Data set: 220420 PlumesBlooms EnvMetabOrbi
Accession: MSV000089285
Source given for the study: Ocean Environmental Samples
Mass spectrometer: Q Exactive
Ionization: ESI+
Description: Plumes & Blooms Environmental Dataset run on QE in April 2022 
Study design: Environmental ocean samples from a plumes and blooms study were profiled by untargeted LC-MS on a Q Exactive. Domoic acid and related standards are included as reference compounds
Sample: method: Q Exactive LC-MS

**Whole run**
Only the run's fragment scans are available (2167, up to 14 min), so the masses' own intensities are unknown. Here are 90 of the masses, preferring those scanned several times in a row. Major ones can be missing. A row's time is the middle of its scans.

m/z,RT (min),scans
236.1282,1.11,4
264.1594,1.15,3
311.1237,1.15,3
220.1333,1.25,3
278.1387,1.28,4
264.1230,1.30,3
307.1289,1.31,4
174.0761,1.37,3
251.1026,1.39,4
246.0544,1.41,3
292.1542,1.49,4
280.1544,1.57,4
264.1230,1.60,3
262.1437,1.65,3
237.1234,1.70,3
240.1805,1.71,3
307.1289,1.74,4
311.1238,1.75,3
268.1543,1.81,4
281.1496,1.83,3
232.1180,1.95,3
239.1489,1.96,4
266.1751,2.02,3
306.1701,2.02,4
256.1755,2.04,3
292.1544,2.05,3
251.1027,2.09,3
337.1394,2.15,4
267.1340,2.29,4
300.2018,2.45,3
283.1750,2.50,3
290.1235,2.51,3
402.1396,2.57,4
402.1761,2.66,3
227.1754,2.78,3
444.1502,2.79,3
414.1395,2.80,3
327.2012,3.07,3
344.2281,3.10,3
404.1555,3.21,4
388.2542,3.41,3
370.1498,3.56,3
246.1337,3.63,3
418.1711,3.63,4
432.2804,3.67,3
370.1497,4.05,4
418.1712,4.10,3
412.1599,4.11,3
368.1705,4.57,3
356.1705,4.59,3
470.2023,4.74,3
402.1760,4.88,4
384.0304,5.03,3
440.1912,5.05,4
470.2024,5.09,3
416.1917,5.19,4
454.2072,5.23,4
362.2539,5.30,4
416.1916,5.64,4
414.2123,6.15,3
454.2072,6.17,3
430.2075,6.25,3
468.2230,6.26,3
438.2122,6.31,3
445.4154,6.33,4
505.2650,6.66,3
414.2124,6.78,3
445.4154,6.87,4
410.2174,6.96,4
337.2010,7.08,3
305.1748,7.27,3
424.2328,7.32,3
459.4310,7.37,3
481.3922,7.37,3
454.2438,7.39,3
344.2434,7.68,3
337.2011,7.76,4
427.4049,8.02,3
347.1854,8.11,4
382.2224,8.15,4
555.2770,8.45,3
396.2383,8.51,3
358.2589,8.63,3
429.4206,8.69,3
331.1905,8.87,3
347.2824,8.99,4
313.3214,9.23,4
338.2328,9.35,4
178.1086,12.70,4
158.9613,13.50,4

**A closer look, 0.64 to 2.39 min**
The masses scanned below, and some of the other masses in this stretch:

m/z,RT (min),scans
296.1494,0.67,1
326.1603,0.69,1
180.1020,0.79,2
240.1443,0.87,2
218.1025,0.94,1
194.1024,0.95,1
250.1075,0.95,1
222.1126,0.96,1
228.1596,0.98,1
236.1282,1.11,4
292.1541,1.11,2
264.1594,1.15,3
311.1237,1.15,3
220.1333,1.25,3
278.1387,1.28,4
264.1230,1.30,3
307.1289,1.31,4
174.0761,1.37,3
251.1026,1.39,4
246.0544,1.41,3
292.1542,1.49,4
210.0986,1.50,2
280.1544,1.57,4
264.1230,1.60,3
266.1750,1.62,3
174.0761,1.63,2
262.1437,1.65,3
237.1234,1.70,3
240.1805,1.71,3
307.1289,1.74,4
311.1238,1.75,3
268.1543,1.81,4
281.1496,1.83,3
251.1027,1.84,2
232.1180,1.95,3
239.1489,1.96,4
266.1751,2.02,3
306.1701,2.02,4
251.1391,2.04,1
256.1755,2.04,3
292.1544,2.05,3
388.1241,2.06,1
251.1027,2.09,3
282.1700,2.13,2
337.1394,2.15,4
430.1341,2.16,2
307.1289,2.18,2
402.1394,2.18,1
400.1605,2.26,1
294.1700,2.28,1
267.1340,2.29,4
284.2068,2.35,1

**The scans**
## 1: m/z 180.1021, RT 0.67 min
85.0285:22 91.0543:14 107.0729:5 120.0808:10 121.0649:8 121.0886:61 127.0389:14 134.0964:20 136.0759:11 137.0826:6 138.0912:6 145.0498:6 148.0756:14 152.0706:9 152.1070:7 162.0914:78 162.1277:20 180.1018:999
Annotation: Ion formula C10H14NO2+; adduct and structure open.

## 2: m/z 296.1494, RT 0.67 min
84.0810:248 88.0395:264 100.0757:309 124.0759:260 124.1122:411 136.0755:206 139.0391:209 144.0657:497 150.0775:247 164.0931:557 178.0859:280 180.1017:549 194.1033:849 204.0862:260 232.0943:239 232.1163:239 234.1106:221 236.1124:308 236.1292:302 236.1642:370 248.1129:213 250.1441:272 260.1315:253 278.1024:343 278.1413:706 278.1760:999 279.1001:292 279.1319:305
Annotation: Tentative composition C15H22NO5+.

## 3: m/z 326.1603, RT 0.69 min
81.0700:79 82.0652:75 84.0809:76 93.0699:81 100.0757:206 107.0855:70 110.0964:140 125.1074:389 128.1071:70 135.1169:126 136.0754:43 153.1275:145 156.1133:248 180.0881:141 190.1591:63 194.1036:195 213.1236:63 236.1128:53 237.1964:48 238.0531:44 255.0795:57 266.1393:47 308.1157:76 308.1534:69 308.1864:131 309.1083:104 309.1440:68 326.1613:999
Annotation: Tentative composition C16H24NO6+. This spectrum alone may not be enough to confirm it.

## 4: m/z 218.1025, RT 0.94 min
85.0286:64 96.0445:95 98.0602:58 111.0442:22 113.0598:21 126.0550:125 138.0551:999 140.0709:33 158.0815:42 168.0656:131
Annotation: Tentatively COC1C(CO)OC(O)C(NC(C)=O)C1O or a related isomer (C9H17NO6, [M+H-H2O]+). Likely class: Organooxygen compounds.
Ranked candidates for C9H17NO6 [M+H-H2O]+: COC1C(CO)OC(O)C(NC(C)=O)C1O: 16% | COC1C(O)C(CO)OC(O)C1NC(C)=O: 16% | COCC1OC(O)C(NC(C)=O)C(O)C1O: 9% | Methyl 2-acetamido-2-deoxy-glucopyranoside, COC1OC(CO)C(O)C(O)C1NC(C)=O: 7% | other: 52%

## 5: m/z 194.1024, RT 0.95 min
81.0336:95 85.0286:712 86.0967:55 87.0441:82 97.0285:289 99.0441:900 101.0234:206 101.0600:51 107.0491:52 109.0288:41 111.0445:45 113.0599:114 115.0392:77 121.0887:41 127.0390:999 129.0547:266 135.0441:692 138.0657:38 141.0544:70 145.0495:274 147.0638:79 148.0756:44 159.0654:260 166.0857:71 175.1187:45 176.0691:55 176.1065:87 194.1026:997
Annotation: Likely formula C7H12O5 ([M+NH4]+, ion C7H16NO5+).

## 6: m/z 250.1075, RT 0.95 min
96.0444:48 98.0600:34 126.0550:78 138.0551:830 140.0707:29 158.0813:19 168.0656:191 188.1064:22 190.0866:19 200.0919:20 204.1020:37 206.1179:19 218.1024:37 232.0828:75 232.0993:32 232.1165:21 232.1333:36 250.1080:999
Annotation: Fragment formulas: 204.1020 C12H14NO2+, 168.0656 C8H10NO3+, 138.0551 C7H8NO2+, 126.0550 C6H8NO2+, 98.0600 C5H8NO+, 96.0444 C5H6NO+. Likely formula C13H15NO4 ([M+H]+, ion C13H16NO4+).

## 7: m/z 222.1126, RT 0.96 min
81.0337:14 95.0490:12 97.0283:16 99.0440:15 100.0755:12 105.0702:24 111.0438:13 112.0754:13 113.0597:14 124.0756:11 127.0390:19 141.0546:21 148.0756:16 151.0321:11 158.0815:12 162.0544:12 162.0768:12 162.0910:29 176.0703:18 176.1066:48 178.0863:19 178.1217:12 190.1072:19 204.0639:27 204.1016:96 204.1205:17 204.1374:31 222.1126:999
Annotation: Likely formula C12H15NO3 ([M+H]+, ion C12H16NO3+).

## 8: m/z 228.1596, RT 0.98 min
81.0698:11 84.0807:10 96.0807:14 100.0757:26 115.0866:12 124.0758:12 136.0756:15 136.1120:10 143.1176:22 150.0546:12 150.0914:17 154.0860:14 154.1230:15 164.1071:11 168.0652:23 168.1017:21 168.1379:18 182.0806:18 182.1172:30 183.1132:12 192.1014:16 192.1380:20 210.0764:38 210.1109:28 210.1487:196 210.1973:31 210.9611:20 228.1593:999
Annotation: Ion formula C12H22NO3+; adduct and structure open.

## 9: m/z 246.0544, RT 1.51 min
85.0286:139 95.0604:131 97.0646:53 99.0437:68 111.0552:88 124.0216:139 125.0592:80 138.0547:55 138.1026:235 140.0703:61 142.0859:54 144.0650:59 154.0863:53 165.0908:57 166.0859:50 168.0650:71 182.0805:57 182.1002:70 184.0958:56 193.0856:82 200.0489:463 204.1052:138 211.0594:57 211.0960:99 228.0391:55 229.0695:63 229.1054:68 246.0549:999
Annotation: Tentative composition C8H12N3O4S+. A better scan would help confirm this.

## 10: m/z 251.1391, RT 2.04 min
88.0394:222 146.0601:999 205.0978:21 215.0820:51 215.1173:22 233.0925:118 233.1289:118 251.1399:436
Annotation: Ion formula C13H19N2O3+; adduct and structure open.

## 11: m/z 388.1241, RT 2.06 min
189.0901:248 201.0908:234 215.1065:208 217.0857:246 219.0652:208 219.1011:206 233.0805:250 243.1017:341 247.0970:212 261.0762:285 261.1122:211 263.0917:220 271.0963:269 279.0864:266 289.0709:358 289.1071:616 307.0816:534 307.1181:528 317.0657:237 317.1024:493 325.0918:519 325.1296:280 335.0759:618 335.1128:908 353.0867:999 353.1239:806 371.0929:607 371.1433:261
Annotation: Fragments: 353.0867 C16H17O9+, 335.0759 C16H15O8+, 307.0816 C15H15O7+. Likely formula C16H18O10 ([M+NH4]+, ion C16H22NO10+).

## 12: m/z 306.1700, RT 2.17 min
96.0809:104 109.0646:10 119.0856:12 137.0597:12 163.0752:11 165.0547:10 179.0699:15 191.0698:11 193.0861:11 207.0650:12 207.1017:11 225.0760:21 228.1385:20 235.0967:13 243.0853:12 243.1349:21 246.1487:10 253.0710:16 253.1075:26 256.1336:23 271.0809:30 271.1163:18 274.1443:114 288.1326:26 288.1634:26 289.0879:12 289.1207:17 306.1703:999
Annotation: Tentatively COC1CC=C2CCN3CCCC4(O)COC(=O)C=C4C23C1 or a related isomer (C17H23NO4, [M+H]+).
Ranked candidates for C17H23NO4 [M+H]+: COC1CC=C2CCN3CCCC4(O)COC(=O)C=C4C23C1: 19% | other: 81%

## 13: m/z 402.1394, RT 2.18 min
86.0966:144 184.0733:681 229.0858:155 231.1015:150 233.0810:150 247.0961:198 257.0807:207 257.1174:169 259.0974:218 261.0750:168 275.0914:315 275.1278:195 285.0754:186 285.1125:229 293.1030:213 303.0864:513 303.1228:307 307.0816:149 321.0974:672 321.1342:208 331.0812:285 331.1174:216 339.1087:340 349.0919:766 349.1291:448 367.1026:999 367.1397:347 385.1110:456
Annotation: Candidate ion formulas, none certain: C17H24NO10+ 0.77. Neutral losses: H2O + NH3 to 367.1026. Low-mass fragments fit 86.0966 C5H12N+.

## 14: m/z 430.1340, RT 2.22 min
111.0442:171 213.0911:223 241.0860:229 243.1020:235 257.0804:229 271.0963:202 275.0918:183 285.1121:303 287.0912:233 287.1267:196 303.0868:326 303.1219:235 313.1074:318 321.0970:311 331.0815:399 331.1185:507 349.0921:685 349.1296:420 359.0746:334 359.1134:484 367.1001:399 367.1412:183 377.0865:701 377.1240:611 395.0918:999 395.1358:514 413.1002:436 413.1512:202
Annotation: Likely formula C18H20O11 ([M+NH4]+, ion C18H24NO11+).

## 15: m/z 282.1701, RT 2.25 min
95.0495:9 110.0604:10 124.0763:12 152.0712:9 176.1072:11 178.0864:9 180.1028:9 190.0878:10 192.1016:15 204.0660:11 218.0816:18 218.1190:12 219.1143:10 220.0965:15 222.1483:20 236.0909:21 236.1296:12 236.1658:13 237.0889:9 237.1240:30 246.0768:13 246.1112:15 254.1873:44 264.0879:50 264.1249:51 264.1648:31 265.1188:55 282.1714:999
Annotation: Assigned product ions: 222.1483 C13H20NO2+, 220.0965 C12H14NO3+, 192.1016 C11H14NO2+. Likely formula C15H23NO4 ([M+H]+, ion C15H24NO4+).

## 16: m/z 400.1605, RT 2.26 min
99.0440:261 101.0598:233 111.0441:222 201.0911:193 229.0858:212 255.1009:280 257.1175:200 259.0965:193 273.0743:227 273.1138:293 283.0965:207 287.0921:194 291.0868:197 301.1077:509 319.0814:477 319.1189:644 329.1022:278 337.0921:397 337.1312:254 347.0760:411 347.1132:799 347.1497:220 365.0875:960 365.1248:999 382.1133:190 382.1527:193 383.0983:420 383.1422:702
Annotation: Likely formula C18H22O9 ([M+NH4]+, ion C18H26NO9+).

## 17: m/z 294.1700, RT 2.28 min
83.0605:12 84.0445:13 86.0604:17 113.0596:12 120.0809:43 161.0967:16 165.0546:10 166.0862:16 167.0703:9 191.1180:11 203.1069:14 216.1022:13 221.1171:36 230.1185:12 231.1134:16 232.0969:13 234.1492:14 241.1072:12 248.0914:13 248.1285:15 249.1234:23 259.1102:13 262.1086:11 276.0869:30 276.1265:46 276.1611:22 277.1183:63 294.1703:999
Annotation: Tentative composition C16H24NO4+.

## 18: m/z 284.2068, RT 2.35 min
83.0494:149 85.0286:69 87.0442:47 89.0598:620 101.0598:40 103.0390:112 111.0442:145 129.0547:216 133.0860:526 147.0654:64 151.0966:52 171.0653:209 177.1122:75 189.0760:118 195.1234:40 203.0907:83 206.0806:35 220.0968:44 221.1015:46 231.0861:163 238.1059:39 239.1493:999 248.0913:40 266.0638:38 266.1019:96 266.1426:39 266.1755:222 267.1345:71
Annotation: Likely formula C12H26O6 ([M+NH4]+, ion C12H30NO6+). Likely class: Organooxygen compounds.
Ranked candidates for C12H26O6 [M+NH4]+: 3,6,9,12,15-Pentaoxaheptadecan-1-ol, CCOCCOCCOCCOCCOCCO: 41% | other: 59%

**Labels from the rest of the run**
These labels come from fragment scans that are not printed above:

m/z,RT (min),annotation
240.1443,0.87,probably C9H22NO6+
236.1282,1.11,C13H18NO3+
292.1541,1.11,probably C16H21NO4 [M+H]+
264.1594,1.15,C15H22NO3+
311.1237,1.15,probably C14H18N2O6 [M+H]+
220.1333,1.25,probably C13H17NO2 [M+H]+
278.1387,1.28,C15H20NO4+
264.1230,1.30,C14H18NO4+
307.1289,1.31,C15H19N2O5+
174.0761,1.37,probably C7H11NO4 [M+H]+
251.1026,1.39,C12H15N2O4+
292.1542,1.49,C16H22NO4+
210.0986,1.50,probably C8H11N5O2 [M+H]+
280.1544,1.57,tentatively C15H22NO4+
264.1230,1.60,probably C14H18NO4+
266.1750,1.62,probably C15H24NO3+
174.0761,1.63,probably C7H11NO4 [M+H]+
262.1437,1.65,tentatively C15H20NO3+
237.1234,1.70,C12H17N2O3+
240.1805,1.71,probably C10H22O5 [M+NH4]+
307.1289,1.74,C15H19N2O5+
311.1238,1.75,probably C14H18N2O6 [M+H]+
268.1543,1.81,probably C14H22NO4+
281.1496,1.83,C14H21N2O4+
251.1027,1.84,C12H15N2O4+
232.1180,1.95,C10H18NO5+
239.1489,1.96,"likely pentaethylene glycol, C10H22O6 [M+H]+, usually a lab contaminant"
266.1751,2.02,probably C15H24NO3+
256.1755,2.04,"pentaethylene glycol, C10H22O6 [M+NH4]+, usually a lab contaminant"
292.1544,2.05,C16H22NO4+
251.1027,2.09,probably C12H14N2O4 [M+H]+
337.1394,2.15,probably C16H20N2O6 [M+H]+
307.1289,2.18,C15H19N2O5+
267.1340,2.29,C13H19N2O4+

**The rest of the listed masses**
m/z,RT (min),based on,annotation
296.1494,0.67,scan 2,tentatively C15H22NO5+
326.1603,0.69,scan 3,tentatively C16H24NO6+
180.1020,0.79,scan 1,C10H14NO2+
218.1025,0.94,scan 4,"tentatively COC1C(CO)OC(O)C(NC(C)=O)C1O or an isomer, C9H17NO6 [M+H-H2O]+"
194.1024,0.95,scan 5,probably C7H12O5 [M+NH4]+
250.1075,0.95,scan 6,probably C13H15NO4 [M+H]+
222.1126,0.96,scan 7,probably C12H15NO3 [M+H]+
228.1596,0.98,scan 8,C12H22NO3+
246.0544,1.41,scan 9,tentatively C8H12N3O4S+
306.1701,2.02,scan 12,"tentatively COC1CC=C2CCN3CCCC4(O)COC(=O)C=C4C23C1 or an isomer, C17H23NO4 [M+H]+"
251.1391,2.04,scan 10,C13H19N2O3+
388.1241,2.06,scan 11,probably C16H18O10 [M+NH4]+
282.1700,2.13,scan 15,probably C15H23NO4 [M+H]+
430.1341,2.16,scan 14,probably C18H20O11 [M+NH4]+
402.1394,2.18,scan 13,not assigned
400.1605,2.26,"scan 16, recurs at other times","probably C18H22O9 [M+NH4]+ (perhaps background, or a peak's tail)"
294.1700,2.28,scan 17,tentatively C16H24NO4+
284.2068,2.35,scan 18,probably C12H26O6 [M+NH4]+